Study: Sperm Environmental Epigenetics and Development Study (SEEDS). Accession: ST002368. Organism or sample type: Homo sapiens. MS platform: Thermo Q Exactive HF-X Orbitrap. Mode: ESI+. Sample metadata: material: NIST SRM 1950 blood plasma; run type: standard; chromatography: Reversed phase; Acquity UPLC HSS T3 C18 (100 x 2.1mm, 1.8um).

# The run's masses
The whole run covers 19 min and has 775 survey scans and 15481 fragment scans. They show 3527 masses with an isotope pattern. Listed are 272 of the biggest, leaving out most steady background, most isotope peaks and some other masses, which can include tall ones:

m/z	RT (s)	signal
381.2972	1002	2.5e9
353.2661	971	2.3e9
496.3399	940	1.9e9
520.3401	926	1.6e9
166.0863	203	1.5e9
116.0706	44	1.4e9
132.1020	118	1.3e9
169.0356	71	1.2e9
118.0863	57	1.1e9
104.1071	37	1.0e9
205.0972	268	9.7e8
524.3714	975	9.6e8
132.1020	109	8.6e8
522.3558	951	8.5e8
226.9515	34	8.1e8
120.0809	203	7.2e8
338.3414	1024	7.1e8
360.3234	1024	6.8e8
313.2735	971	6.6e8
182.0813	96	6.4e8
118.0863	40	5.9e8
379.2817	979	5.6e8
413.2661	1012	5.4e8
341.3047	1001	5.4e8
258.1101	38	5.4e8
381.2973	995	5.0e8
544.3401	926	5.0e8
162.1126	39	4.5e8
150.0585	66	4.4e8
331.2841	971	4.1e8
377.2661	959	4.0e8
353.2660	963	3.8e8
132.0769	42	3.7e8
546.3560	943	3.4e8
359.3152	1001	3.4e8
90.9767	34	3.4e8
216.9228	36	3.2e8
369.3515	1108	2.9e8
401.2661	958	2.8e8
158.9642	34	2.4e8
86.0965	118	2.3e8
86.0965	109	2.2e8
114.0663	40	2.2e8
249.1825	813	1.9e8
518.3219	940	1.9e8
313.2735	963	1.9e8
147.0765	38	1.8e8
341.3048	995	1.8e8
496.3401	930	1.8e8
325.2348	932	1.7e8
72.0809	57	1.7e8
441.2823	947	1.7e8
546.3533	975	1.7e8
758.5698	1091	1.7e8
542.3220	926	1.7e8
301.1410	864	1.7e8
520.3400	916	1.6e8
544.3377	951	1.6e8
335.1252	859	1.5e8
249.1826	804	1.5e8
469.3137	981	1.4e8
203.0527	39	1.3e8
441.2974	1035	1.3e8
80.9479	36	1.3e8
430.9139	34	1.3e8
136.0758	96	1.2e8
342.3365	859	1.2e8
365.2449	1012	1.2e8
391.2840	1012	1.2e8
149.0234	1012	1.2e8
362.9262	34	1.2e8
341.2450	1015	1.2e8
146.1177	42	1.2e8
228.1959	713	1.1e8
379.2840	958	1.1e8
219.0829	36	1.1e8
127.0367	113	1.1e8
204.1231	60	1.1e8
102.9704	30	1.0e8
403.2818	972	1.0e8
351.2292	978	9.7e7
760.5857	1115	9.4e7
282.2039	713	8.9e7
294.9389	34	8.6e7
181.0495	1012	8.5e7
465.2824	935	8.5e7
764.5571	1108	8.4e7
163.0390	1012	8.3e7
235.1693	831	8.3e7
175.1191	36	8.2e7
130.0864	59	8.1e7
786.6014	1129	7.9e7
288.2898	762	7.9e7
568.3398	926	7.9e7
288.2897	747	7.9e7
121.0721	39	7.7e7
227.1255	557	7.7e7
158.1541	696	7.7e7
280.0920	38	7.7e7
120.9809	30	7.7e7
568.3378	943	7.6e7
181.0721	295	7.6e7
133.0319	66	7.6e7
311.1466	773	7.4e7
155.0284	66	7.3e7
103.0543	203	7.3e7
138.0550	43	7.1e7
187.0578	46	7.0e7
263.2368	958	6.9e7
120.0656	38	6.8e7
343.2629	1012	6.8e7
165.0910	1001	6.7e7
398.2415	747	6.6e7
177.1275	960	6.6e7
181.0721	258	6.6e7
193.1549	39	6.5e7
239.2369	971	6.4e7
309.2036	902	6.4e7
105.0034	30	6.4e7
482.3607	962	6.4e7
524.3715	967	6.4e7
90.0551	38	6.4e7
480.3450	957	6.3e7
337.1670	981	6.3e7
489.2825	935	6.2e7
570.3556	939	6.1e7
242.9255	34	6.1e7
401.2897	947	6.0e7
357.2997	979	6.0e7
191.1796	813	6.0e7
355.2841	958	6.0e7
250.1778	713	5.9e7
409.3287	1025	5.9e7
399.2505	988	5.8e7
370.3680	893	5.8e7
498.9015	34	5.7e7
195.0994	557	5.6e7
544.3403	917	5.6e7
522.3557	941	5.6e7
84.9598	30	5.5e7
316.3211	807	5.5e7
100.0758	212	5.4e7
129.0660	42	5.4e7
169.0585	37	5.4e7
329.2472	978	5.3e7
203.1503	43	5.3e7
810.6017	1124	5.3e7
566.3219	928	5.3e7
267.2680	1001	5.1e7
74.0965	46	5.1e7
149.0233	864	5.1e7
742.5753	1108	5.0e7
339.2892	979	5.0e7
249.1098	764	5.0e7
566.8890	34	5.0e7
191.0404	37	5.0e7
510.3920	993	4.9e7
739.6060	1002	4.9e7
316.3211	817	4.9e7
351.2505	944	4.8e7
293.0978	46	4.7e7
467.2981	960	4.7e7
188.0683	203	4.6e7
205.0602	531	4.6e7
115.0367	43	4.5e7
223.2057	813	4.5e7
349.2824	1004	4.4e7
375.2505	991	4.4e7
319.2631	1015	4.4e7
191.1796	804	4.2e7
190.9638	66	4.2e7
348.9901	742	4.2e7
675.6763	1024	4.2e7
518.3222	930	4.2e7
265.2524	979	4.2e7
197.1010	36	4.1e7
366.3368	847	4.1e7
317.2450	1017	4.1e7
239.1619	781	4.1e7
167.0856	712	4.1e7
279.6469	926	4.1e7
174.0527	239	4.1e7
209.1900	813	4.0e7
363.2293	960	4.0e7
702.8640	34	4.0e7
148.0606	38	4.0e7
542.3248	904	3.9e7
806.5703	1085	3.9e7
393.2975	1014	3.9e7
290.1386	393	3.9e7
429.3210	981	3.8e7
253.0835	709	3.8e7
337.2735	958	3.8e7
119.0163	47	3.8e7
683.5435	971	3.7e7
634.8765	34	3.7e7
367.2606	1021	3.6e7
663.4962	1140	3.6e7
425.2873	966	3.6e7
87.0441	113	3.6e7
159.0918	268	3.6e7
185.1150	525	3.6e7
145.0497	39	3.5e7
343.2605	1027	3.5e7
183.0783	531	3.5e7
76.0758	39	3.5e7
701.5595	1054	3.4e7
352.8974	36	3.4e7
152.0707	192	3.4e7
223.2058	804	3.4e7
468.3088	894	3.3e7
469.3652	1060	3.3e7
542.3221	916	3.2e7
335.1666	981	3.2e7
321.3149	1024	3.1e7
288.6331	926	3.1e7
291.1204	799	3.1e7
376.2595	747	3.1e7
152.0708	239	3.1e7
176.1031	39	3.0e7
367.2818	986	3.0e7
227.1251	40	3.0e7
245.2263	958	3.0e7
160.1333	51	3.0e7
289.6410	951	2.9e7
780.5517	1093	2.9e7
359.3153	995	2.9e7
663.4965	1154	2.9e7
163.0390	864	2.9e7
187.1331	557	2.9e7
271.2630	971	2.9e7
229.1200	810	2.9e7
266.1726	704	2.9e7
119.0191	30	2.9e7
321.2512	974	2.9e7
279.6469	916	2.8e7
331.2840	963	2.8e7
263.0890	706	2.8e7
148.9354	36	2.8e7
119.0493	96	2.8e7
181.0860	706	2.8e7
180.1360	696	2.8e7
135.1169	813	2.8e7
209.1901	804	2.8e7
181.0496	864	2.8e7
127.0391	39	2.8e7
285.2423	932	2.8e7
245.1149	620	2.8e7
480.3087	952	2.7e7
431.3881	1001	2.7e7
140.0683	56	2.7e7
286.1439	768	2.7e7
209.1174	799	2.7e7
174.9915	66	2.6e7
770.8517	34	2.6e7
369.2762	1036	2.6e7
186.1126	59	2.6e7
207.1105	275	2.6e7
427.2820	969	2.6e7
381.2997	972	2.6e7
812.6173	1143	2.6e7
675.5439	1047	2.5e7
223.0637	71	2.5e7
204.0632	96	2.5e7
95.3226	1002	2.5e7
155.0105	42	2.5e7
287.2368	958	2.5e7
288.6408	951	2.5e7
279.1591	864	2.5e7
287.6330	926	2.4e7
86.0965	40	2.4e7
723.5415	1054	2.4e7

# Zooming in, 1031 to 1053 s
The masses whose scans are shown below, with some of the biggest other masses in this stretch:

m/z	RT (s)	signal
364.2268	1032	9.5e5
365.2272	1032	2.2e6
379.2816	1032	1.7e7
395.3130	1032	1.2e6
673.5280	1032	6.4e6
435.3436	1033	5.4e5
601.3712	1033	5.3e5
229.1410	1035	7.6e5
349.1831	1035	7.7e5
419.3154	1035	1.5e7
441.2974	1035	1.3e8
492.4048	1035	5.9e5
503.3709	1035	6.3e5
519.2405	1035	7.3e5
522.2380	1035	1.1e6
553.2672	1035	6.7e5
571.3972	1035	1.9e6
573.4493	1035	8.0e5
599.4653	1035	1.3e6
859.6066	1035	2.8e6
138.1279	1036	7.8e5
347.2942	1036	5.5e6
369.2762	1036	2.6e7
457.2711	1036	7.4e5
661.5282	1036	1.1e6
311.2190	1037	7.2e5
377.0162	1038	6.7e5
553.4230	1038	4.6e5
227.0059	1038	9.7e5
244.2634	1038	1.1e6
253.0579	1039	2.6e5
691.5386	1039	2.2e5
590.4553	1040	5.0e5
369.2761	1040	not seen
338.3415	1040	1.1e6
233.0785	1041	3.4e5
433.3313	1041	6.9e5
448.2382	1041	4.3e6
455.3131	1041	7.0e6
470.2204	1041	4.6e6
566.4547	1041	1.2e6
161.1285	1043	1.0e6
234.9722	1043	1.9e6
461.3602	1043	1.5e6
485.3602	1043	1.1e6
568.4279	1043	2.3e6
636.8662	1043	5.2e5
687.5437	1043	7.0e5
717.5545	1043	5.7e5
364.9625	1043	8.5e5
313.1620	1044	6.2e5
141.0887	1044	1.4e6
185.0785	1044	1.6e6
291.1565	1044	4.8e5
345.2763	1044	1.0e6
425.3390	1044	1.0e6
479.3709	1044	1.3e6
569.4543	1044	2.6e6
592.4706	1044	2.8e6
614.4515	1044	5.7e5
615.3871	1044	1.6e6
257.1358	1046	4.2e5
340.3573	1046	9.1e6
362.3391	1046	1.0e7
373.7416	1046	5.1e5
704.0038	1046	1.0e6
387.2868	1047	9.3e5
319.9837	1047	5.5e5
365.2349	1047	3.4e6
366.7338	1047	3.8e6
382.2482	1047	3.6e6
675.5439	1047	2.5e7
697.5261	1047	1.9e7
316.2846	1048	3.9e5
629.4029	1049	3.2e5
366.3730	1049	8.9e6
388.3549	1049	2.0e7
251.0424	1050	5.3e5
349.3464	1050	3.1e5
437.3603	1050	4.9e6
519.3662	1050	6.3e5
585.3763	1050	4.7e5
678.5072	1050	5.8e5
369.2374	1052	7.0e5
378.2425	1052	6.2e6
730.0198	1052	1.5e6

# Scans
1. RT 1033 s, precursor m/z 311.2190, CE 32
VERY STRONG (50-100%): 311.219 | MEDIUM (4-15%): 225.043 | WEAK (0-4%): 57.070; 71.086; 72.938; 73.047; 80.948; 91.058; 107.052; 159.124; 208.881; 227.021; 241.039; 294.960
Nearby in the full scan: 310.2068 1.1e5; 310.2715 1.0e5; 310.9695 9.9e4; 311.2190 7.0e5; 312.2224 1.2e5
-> Probably not a sample metabolite as such: magnesium adduct ion, MgC18H32ONa+.

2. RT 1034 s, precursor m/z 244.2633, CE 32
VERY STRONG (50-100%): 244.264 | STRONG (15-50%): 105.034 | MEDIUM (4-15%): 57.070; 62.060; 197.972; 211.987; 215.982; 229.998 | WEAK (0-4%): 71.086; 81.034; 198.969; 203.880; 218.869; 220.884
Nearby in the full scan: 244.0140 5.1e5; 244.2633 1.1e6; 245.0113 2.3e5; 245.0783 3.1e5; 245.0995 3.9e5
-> Fragments: 71.086 C5H11+, 62.060 C2H8NO+, 57.070 C4H9+. Likely formula C15H33NO ([M+H]+, ion C15H34NO+). The spectrum may be mixed.

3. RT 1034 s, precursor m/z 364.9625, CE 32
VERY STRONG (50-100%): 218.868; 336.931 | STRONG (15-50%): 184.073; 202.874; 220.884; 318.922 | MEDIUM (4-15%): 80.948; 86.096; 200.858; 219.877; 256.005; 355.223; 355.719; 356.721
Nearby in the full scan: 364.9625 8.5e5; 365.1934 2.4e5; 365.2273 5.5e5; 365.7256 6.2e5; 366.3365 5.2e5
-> Likely inorganic or metal-containing ion. The spectrum may be mixed.

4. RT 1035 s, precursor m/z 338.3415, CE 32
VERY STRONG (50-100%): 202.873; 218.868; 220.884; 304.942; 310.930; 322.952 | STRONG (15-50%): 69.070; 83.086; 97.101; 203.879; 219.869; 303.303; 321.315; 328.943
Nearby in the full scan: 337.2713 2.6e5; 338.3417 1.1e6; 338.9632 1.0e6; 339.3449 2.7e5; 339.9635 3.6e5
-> Precursor loses NH3 to 321.315. By mass alone: 97.101 C7H13+, 83.086 C6H11+, 69.070 C5H9+. Formula: undetermined. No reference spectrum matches. The spectrum may be mixed.

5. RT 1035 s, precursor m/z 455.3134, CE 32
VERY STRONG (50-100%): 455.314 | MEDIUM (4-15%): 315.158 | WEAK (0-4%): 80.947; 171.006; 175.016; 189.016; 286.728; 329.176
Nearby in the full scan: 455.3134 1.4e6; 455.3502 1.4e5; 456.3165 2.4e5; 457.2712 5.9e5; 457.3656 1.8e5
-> Tentatively CC(C)CCCCCCCOC(=O)c1ccccc1C(=O)OCCCCCCC(C)C or a related isomer (C27H44O4, [M+Na]+). Class: Benzene and substituted derivatives.

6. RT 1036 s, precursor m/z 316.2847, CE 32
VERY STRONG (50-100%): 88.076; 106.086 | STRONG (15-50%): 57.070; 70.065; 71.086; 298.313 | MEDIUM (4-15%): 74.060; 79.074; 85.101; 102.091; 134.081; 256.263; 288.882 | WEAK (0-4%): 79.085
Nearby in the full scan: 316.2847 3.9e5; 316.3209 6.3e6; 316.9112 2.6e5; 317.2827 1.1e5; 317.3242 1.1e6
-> Fragments: 106.086 C4H12NO2+, 88.076 C4H10NO+, 57.070 C4H9+. Ion formula C18H38NO3+; adduct and structure open.
Chance of each structure for C18H37NO3 [M+H]+:
- N,N-bis(2-hydroxyethyl)tetradecanamide, CCCCCCCCCCCCCC(=O)N(CCO)CCO, p=0.25
- something else, p=0.75

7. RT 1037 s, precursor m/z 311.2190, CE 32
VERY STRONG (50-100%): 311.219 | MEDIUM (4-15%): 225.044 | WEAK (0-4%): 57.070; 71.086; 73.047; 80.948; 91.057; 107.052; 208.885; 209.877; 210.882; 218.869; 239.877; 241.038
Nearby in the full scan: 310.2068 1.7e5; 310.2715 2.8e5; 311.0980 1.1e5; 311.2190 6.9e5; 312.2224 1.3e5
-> Probably not a sample metabolite as such: magnesium adduct ion, MgC18H32ONa+.

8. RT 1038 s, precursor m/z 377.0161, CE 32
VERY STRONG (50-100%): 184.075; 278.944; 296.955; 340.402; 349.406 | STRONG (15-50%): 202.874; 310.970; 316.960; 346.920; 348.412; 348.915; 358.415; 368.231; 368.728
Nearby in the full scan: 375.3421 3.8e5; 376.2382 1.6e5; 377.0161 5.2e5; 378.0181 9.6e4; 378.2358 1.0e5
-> Likely inorganic or metal-containing ion.

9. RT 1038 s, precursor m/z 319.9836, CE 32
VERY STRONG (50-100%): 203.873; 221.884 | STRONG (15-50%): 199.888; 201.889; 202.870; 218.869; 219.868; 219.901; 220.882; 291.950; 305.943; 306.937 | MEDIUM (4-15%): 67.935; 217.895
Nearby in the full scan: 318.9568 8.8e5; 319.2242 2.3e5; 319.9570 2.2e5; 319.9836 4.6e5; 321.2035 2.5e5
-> Likely inorganic or metal-containing ion.

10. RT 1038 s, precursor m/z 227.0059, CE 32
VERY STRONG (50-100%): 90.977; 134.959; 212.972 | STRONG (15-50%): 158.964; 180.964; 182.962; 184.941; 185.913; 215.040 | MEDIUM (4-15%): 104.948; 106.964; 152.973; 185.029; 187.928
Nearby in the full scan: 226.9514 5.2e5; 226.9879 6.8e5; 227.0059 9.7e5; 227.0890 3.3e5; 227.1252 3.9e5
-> Likely inorganic or metal-containing ion. The spectrum may be mixed.

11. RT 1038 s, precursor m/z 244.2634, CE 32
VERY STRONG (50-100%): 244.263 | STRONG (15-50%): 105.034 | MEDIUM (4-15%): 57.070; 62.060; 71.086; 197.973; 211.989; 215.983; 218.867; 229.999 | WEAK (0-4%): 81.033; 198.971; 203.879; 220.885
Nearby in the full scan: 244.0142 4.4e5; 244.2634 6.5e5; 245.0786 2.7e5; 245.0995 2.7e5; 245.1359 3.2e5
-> Fragments: 62.060 C2H8NO+, 57.070 C4H9+. Likely formula C15H33NO ([M+H]+, ion C15H34NO+). The spectrum may be mixed.

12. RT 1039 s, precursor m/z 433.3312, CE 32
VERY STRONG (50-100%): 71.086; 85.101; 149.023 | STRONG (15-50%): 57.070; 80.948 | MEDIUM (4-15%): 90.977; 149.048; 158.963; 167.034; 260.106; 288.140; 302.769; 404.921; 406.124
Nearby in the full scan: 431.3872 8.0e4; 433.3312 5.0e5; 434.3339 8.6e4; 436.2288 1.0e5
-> Appears at about the same time as scan 5, and the two masses fit one molecule, C27H44O4, as [M+Na]+ there and [M+H]+ here. So this ion is probably C27H45O4+.
Chance of each structure for C27H44O4 [M+H]+:
- CC(C)CCCCCCCOC(=O)c1ccccc1C(=O)OCCCCCCC(C)C, p=0.12
- 2-O-decyl 1-O-nonyl benzene-1,2-dicarboxylate, CCCCCCCCCCOC(=O)c1ccccc1C(=O)OCCCCCCCCC, p=0.08
- something else, p=0.80

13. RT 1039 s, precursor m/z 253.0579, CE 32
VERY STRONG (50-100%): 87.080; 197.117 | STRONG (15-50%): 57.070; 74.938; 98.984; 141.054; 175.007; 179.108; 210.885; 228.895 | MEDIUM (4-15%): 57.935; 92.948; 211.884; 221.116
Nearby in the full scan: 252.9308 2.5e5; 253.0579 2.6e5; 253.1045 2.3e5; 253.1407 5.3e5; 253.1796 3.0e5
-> By mass alone: 141.054 C7H9O3+, 87.080 C5H11O+, 57.070 C4H9+. Formula: undetermined. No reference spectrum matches. The spectrum may be mixed.

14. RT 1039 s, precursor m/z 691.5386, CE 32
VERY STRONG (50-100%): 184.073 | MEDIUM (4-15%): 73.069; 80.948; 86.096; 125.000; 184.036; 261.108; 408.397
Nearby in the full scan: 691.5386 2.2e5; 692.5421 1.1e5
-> Fragment formulas: 184.073 C5H15NO4P+, 184.036 C4H11NO5P+, 86.096 C5H12N+. Likely formula C37H75N2O7P ([M+H]+, ion C37H76N2O7P+).

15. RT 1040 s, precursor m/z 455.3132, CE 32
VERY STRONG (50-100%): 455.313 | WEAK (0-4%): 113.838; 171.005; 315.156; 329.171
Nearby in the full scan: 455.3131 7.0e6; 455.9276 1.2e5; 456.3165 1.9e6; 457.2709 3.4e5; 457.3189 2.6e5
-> Likely formula C27H44O4 ([M+Na]+, ion C27H44NaO4+).
Chance of each structure for C27H44O4 [M+Na]+:
- 2-O-decyl 1-O-nonyl benzene-1,2-dicarboxylate, CCCCCCCCCCOC(=O)c1ccccc1C(=O)OCCCCCCCCC, p=0.29
- CC(C)CCCCCCCOC(=O)c1ccccc1C(=O)OCCCCCCC(C)C, p=0.09
- 2-O-(8-methylnonyl) 1-O-nonyl benzene-1,2-dicarboxylate, CCCCCCCCCOC(=O)c1ccccc1C(=O)OCCCCCCCC(C)C, p=0.08
- 1-O-decyl 2-O-(7-methyloctyl) benzene-1,2-dicarboxylate, CCCCCCCCCCOC(=O)c1ccccc1C(=O)OCCCCCCC(C)C, p=0.05
- something else, p=0.49

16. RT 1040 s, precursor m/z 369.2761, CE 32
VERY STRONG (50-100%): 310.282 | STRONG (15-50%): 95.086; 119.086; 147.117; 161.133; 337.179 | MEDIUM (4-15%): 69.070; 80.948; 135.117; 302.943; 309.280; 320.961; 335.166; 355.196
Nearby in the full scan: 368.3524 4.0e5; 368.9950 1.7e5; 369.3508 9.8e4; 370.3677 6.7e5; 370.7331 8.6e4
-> Ion formula C23H38NaO2+; adduct and structure open. Another ion of the same compound would help confirm this.

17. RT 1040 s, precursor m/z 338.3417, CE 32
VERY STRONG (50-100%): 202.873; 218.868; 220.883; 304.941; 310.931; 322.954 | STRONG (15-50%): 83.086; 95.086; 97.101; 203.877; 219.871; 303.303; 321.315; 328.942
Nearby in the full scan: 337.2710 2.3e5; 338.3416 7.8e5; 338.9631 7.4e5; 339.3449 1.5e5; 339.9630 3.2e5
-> Precursor loses NH3 to 321.315. Fragments: 321.315 C22H41O+, 97.101 C7H13+, 95.086 C7H11+, 83.086 C6H11+. Best ion formula, uncertain: C22H44NO+. Some main peaks are unassigned, so the spectrum may be mixed. The spectrum may be mixed.

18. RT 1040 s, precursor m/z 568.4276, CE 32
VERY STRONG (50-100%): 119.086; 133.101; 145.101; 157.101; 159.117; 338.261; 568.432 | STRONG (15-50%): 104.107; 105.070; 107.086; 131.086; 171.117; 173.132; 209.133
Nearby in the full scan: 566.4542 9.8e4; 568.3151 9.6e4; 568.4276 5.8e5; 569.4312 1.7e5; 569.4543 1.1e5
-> By mass alone: 159.117 C12H15+, 157.101 C12H13+, 145.101 C11H13+, 133.101 C10H13+, 119.086 C9H11+. Ranked ion formulas (unconfirmed): C36H59NO2P+ 0.22. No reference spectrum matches.

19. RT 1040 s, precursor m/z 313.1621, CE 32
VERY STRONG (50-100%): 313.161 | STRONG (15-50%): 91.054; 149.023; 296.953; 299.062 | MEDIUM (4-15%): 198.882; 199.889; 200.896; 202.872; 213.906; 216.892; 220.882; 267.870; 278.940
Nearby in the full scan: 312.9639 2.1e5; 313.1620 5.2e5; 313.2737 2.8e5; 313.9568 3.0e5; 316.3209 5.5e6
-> By mass alone: 91.054 C7H7+. Often a marker: 91.054 (benzyl or tropylium); isomers are possible. Formula: undetermined. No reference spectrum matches. The spectrum may be mixed.

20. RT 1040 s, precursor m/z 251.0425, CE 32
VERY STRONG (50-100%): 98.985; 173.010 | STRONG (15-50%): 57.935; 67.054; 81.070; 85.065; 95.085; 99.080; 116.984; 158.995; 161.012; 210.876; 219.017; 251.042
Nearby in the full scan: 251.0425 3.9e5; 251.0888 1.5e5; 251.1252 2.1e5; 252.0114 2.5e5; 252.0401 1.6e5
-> Precursor loses CH4O to 219.017. By mass alone: 85.065 C5H9O+, 67.054 C5H7+. Formula: undetermined. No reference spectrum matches. The spectrum may be mixed.

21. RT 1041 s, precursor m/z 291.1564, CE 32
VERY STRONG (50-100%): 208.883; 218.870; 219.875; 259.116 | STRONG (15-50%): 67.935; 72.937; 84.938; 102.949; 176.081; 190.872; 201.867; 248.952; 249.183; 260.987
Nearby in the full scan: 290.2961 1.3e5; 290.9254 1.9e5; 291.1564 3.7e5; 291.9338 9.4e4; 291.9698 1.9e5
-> Likely inorganic or metal-containing ion.

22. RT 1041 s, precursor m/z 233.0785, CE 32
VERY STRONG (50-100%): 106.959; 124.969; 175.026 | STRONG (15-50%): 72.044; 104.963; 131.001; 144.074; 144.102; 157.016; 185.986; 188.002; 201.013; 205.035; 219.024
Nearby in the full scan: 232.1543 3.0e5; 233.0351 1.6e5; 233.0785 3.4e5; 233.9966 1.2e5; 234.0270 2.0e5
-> By mass alone: 144.102 C7H14NO2+, 72.044 C3H6NO+. Formula: undetermined. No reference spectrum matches.

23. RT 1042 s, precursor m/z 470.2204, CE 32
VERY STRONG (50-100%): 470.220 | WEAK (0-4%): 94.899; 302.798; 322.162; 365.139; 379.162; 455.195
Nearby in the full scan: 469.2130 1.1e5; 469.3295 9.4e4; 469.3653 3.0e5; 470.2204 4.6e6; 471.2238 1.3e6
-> Ion formula C30H29N3NaO+; adduct and structure open. Another ion of the same compound would help confirm this.

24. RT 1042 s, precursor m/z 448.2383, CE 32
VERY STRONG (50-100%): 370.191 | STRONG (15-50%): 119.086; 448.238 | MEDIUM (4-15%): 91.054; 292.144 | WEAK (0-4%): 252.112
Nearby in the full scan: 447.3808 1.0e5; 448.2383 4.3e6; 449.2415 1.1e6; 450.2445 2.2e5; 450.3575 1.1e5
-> The precursor loses C6H6 (benzene) to 370.191. Putatively 2-(2H-Benzotriazol-2-yl)-4,6-bis(1-methyl-1-phenylethyl)phenol (C30H29N3O, [M+H]+): CC(C)(c1ccccc1)c1cc(-n2nc3ccccc3n2)c(O)c(C(C)(C)c2ccccc2)c1

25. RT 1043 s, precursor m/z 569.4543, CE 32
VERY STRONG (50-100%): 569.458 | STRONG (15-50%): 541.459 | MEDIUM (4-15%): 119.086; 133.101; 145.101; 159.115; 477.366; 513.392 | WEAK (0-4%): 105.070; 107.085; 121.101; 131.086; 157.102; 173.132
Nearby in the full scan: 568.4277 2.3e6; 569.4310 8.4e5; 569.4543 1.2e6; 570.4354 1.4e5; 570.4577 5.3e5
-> Precursor loses CO to 541.459, C4H8 to 513.392. By mass alone: 145.101 C11H13+, 133.101 C10H13+, 121.101 C9H13+, 119.086 C9H11+, 107.085 C8H11+. Formula: undetermined. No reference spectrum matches.

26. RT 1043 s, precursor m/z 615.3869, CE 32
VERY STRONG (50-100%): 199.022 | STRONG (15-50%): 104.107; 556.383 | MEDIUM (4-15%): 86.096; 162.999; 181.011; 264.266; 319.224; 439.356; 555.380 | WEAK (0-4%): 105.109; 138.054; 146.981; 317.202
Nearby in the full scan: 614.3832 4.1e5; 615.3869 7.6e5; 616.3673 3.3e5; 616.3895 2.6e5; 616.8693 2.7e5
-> Precursor loses C6H8O6 to 439.356. By mass alone: 104.107 C5H14NO+, 86.096 C5H12N+. Often a marker: 104.107 (choline); isomers are possible. Formula: undetermined. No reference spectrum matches.

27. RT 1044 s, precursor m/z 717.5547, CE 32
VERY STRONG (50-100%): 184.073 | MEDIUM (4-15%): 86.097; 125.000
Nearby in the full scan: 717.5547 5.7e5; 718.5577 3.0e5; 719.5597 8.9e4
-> Peaks explained: 184.073 C5H15NO4P+, 125.000 C2H6O4P+, 86.097 C5H12N+. Likely formula C39H77N2O7P ([M+H]+, ion C39H78N2O7P+).

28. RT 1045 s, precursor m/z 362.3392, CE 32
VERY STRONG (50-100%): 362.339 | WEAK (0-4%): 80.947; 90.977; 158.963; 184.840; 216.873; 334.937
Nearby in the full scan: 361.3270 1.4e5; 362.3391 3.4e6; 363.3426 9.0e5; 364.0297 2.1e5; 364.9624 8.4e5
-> Ion formula C22H45NNaO+; adduct and structure open. Another ion of the same compound would help confirm this.

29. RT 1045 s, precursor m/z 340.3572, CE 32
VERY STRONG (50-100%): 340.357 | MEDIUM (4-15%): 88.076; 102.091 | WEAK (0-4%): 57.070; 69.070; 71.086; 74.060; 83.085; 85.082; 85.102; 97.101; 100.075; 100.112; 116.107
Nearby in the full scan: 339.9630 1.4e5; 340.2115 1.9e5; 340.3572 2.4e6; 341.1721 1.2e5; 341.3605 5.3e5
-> Fragment formulas: 102.091 C5H12NO+, 88.076 C4H10NO+. Tentatively Docosanamide, CCCCCCCCCCCCCCCCCCCCCC(N)=O or a related isomer (C22H45NO, [M+H]+). Class: Fatty Acyls.

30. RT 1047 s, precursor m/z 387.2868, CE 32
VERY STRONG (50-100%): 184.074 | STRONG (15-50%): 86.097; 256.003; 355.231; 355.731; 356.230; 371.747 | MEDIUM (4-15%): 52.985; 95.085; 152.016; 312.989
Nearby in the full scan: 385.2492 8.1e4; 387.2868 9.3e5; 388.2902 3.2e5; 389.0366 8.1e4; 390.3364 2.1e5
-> By mass alone: 95.085 C7H11+, 86.097 C5H12N+. Formula: undetermined. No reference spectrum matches.

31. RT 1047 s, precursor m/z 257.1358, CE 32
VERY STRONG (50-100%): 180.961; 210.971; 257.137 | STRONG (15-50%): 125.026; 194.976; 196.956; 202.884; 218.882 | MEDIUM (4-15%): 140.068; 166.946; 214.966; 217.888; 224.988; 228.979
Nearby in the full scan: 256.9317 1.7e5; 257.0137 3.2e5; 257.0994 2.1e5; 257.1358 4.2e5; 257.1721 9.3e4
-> Likely inorganic or metal-containing ion. The spectrum may be mixed.

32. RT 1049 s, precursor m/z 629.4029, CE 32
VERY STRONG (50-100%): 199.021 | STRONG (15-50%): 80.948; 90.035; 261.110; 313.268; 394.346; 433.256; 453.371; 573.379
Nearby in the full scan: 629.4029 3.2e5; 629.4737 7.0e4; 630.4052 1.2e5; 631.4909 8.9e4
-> Precursor loses C6H8O6 to 453.371. Best ion formula, uncertain: C35H58NaO8+. A better scan would help confirm this.

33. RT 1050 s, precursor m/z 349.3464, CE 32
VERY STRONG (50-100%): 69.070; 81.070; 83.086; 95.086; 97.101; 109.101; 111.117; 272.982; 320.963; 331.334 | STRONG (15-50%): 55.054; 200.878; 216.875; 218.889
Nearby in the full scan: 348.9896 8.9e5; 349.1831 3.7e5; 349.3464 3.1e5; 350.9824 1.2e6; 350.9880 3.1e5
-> Peaks explained: 109.101 C8H13+, 97.101 C7H13+, 95.086 C7H11+, 83.086 C6H11+, 81.070 C6H9+, 69.070 C5H9+. Likely formula C24H46O2 ([M+H-H2O]+, ion C24H45O+). Class: Fatty Acyls. The spectrum may be mixed.

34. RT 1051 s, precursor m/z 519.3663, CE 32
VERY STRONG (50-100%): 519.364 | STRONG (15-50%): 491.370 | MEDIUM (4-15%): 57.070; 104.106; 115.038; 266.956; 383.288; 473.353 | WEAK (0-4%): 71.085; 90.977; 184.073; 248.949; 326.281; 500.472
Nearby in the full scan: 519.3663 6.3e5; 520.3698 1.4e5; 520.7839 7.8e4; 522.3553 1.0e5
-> By mass alone: 71.085 C5H11+, 57.070 C4H9+. Formula: undetermined. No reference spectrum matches.

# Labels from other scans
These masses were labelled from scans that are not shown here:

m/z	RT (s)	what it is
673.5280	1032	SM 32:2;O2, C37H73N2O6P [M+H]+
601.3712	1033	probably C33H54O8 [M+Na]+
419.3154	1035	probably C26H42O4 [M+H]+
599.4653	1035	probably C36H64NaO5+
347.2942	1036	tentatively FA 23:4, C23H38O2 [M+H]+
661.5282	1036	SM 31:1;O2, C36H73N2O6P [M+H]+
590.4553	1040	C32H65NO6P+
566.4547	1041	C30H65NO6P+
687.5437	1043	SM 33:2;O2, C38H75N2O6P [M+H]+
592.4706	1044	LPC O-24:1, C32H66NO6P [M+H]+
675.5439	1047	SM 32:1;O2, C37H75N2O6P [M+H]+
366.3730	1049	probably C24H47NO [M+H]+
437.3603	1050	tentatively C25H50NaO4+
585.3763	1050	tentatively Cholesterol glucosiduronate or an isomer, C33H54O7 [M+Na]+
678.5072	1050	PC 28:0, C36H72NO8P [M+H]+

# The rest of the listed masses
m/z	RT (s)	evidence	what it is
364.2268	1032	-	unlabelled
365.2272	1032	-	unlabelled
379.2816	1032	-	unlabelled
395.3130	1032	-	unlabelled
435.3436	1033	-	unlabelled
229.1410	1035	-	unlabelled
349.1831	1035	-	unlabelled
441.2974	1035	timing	probably [M+Na]+ of the molecule that gives 419.3154 (C26H42O4)
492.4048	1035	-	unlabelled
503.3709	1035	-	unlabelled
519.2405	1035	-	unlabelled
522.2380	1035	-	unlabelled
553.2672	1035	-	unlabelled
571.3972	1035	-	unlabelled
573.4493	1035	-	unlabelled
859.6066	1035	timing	probably [2M+Na]+ of the molecule that gives 419.3154 (C26H42O4)
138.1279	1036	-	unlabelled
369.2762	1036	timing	probably [M+Na]+ of the molecule that gives 347.2942 (tentatively FA 23:4)
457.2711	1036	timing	probably [M+K]+ of the molecule that gives 419.3154 (C26H42O4)
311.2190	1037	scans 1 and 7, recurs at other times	probably a magnesium adduct ion (perhaps background, or a peak's tail)
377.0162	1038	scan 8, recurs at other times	probably an inorganic or metal-containing ion (perhaps background, or a peak's tail)
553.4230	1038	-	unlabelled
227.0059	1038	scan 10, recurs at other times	probably an inorganic or metal-containing ion (perhaps background, or a peak's tail)
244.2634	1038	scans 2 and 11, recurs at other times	probably C15H33NO [M+H]+ (the spectrum may be mixed) (perhaps background, or a peak's tail)
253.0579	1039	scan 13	unlabelled
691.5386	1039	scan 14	probably C37H75N2O7P [M+H]+
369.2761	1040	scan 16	probably C23H38NaO2+ (not in the survey scan, so doubtful)
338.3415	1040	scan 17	tentatively C22H44NO+ (the spectrum may be mixed)
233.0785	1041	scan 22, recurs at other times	unlabelled (perhaps background, or a peak's tail)
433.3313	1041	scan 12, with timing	probably [M+H]+ of the molecule that gives 455.3131 (tentatively CC(C)CCCCCCCOC(=O)c1ccccc1C(=O)OCCCCCCC(C)C or an isomer), usually a lab contaminant
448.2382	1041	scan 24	putatively 2-(2H-Benzotriazol-2-yl)-4,6-bis(1-methyl-1-phenylethyl)phenol, C30H29N3O [M+H]+, usually a lab contaminant
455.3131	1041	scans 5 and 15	tentatively CC(C)CCCCCCCOC(=O)c1ccccc1C(=O)OCCCCCCC(C)C or an isomer, C27H44O4 [M+Na]+, usually a lab contaminant
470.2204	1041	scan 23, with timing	probably [M+Na]+ of the molecule that gives 448.2382 (C30H29N3O), usually a lab contaminant
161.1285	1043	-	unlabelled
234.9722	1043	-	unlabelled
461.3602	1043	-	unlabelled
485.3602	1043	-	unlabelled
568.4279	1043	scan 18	unlabelled
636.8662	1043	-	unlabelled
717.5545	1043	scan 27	probably C39H77N2O7P [M+H]+
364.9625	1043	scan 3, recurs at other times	probably an inorganic or metal-containing ion (perhaps background, or a peak's tail)
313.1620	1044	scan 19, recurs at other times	unlabelled (perhaps background, or a peak's tail)
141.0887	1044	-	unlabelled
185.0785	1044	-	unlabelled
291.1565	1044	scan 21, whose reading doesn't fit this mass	unlabelled
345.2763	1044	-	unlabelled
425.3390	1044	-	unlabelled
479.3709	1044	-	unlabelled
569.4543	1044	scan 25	unlabelled
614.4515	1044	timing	probably [M+Na]+ of the molecule that gives 592.4706 (LPC O-24:1)
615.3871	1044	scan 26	unlabelled
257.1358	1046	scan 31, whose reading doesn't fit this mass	unlabelled
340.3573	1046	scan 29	tentatively Docosanamide or an isomer, C22H45NO [M+H]+, usually a lab contaminant
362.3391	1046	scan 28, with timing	probably [M+Na]+ of the molecule that gives 340.3573 (tentatively Docosanamide or an isomer), usually a lab contaminant
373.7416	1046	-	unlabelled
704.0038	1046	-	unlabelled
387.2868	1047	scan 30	unlabelled
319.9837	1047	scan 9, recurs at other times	probably an inorganic or metal-containing ion (perhaps background, or a peak's tail)
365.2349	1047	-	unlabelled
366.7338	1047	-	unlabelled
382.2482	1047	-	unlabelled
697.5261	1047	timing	probably [M+Na]+ of the molecule that gives 675.5439 (SM 32:1;O2)
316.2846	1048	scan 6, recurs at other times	C18H38NO3+ (perhaps background, or a peak's tail)
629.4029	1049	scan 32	tentatively C35H58NaO8+
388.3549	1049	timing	probably [M+Na]+ of the molecule that gives 366.3730 (C24H47NO)
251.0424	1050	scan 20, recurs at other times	unlabelled (perhaps background, or a peak's tail)
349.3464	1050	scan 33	probably C24H46O2 [M+H-H2O]+ (the spectrum may be mixed)
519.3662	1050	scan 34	unlabelled
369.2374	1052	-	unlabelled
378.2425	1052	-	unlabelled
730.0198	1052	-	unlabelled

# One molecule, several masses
- At 1035 s, 4 masses probably come from one molecule, C26H42O4: 419.3154 [M+H]+, 441.2974 [M+Na]+, 457.2711 [M+K]+ and 859.6066 [2M+Na]+.
- At 1036 s, 2 masses probably come from one molecule, tentatively FA 23:4 (C23H38O2): 347.2942 [M+H]+ and 369.2762 [M+Na]+.
- At 1041 s, 2 masses probably come from one molecule, putatively 2-(2H-Benzotriazol-2-yl)-4,6-bis(1-methyl-1-phenylethyl)phenol (C30H29N3O), usually a lab contaminant: 448.2382 [M+H]+ and 470.2204 [M+Na]+.
- At 1041 s, 2 masses probably come from one molecule, tentatively CC(C)CCCCCCCOC(=O)c1ccccc1C(=O)OCCCCCCC(C)C or an isomer (C27H44O4), usually a lab contaminant: 455.3131 [M+Na]+ and 433.3313 [M+H]+.
- At 1044 s, 2 masses probably come from one molecule, LPC O-24:1 (C32H66NO6P): 592.4706 [M+H]+ and 614.4515 [M+Na]+.
- At 1046 s, 2 masses probably come from one molecule, tentatively Docosanamide or an isomer (C22H45NO), usually a lab contaminant: 340.3573 [M+H]+ and 362.3391 [M+Na]+.
- At 1047 s, 2 masses probably come from one molecule, SM 32:1;O2 (C37H75N2O6P): 675.5439 [M+H]+ and 697.5261 [M+Na]+.
- At 1049 s, 2 masses probably come from one molecule, C24H47NO: 366.3730 [M+H]+ and 388.3549 [M+Na]+.